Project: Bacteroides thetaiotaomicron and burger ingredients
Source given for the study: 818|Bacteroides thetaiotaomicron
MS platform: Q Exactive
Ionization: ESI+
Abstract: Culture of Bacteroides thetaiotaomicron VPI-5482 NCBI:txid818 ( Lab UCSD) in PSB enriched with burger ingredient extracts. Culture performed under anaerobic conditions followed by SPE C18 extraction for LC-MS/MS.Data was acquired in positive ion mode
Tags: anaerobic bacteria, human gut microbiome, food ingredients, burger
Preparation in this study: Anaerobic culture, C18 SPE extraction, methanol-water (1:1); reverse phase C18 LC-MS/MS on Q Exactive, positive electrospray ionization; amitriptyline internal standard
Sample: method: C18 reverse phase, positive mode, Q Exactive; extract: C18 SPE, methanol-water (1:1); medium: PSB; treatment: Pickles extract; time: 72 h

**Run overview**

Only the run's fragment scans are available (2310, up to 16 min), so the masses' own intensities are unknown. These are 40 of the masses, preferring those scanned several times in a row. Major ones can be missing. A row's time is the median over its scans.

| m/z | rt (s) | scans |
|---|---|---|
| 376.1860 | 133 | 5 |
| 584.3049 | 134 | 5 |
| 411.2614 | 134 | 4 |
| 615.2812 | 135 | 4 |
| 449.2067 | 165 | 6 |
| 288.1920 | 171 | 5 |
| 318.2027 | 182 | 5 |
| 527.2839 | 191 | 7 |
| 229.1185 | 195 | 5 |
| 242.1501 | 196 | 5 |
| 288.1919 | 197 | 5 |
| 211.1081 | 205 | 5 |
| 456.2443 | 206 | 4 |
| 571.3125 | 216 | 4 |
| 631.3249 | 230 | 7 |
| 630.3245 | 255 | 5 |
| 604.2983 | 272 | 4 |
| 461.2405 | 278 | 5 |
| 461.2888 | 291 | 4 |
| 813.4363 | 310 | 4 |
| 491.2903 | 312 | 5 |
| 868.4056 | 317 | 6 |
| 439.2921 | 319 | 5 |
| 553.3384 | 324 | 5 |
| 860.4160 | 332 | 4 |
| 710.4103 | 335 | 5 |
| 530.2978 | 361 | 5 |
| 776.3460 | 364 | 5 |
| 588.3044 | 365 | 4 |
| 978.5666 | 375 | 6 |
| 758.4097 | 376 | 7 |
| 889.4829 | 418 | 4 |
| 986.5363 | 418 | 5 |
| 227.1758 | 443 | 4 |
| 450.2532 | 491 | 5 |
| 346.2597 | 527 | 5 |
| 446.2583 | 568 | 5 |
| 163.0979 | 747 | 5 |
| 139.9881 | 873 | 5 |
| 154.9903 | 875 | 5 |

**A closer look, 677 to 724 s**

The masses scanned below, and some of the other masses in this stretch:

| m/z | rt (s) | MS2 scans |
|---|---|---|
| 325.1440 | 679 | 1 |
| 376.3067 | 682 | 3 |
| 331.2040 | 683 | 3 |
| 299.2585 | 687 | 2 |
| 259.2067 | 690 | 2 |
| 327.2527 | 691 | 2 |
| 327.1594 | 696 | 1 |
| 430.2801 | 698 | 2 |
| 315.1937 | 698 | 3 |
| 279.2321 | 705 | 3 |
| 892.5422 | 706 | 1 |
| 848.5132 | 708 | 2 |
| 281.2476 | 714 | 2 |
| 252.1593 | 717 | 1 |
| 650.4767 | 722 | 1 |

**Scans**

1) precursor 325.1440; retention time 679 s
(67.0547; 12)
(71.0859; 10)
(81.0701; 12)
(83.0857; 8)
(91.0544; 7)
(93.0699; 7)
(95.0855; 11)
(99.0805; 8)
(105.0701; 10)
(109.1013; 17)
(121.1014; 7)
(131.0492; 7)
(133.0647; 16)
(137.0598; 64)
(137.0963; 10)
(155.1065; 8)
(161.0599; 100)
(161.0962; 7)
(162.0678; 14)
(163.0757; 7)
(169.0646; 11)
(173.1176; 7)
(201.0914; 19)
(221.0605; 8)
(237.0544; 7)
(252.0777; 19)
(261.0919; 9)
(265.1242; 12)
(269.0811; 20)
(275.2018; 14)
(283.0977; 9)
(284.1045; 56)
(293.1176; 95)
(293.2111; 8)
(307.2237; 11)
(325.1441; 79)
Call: Ion formula C20H21O4+; adduct and structure open.
Fragment ions: m/z 325.1441 C20H21O4+ (precursor); m/z 293.1176 C19H17O3+; m/z 284.1045 C17H16O4+•; m/z 283.0977 C17H15O4+; m/z 269.0811 C16H13O4+; m/z 261.0919 C18H13O2+; m/z 252.0777 C16H12O3+•; m/z 237.0544 C15H9O3+; m/z 221.0605 C15H9O2+; m/z 201.0914 C13H13O2+; m/z 169.0646 C12H9O+; m/z 163.0757 C10H11O2+; m/z 162.0678 C10H10O2+•; m/z 161.0962 C11H13O+; m/z 161.0599 C10H9O2+; m/z 155.1065 C9H15O2+; m/z 137.0963 C9H13O+; m/z 137.0598 C8H9O2+; m/z 133.0647 C9H9O+; m/z 131.0492 C9H7O+; m/z 121.1014 C9H13+; m/z 109.1013 C8H13+; m/z 105.0701 C8H9+; m/z 99.0805 C6H11O+; m/z 95.0855 C7H11+; m/z 93.0699 C7H9+; m/z 91.0544 C7H7+; m/z 83.0857 C6H11+; m/z 81.0701 C6H9+; m/z 71.0859 C5H11+; m/z 67.0547 C5H7+

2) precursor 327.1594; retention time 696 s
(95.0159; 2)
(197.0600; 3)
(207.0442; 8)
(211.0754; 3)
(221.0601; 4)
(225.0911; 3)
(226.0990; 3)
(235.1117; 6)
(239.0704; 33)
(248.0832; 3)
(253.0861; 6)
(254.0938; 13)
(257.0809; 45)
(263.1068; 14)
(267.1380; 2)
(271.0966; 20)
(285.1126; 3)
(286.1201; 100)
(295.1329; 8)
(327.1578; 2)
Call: Ion formula C20H23O4+; adduct and structure open.
Fragment ions: m/z 327.1578 C20H23O4+ (precursor); m/z 295.1329 C19H19O3+; m/z 286.1201 C17H18O4+•; m/z 271.0966 C16H15O4+; m/z 263.1068 C18H15O2+; m/z 257.0809 C15H13O4+; m/z 254.0938 C16H14O3+•; m/z 253.0861 C16H13O3+; m/z 239.0704 C15H11O3+; m/z 235.1117 C17H15O+

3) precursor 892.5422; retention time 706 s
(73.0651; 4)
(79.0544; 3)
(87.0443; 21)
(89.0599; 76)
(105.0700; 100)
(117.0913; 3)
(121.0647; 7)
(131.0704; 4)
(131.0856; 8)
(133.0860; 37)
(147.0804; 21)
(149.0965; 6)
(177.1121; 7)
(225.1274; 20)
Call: C48H78NO14+; most likely C48H74O14 as [M+NH4]+. No structure assigned. Class: Benzene and substituted derivatives.
Fragment ions: m/z 225.1274 C16H17O+; m/z 149.0965 C10H13O+; m/z 147.0804 C10H11O+; m/z 131.0856 C10H11+; m/z 121.0647 C8H9O+; m/z 105.0700 C8H9+; m/z 87.0443 C4H7O2+; m/z 73.0651 C4H9O+

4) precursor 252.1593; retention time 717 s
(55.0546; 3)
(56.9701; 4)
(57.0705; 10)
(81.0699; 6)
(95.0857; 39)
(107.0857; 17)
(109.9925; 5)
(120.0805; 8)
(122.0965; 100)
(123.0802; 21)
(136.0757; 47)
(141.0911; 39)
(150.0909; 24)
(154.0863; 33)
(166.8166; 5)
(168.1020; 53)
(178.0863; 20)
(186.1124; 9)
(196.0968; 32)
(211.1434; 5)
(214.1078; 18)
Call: Ion formula C14H22NO3+; adduct and structure open.
Fragment ions: m/z 196.0968 C10H14NO3+; m/z 186.1124 C9H16NO3+; m/z 178.0863 C10H12NO2+; m/z 168.1020 C9H14NO2+; m/z 154.0863 C8H12NO2+; m/z 150.0909 C9H12NO+; m/z 141.0911 C8H13O2+; m/z 136.0757 C8H10NO+; m/z 123.0802 C8H11O+; m/z 122.0965 C8H12N+; m/z 120.0805 C8H10N+; m/z 107.0857 C8H11+; m/z 95.0857 C7H11+; m/z 81.0699 C6H9+; m/z 57.0705 C4H9+

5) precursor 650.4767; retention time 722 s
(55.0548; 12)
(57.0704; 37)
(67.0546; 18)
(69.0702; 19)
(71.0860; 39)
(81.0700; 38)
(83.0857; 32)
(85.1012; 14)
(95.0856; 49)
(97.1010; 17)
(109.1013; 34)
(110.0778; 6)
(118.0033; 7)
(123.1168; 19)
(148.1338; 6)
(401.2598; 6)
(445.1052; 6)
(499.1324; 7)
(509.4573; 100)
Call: PE 29:0, C34H68NO8P, [M+H]+; phosphatidylethanolamine by its class-specific fragments. Sum composition; the individual chains are not resolved.
Fragment ions: m/z 509.4573 C32H61O4+; m/z 148.1338 C7H18NO2+; m/z 123.1168 C9H15+; m/z 109.1013 C8H13+; m/z 97.1010 C7H13+; m/z 95.0856 C7H11+; m/z 85.1012 C6H13+; m/z 83.0857 C6H11+; m/z 81.0700 C6H9+; m/z 71.0860 C5H11+; m/z 69.0702 C5H9+; m/z 67.0546 C5H7+; m/z 57.0704 C4H9+; m/z 55.0548 C4H7+

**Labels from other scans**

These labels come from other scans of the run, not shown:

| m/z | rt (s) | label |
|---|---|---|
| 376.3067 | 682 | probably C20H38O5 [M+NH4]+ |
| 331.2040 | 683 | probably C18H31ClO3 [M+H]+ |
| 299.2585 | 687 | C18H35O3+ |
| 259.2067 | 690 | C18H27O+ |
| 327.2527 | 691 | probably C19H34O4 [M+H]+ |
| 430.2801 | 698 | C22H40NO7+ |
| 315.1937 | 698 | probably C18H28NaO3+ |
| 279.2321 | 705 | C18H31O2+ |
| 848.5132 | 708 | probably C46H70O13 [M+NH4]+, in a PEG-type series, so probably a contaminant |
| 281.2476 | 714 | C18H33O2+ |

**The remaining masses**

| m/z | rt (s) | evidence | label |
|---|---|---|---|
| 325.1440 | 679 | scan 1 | C20H21O4+ |
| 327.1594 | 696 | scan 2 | C20H23O4+ |
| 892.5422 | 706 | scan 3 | probably C48H74O14 [M+NH4]+, in a PEG-type series, so probably a contaminant |
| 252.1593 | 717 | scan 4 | C14H22NO3+ |
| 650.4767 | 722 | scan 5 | PE 29:0, C34H68NO8P [M+H]+ |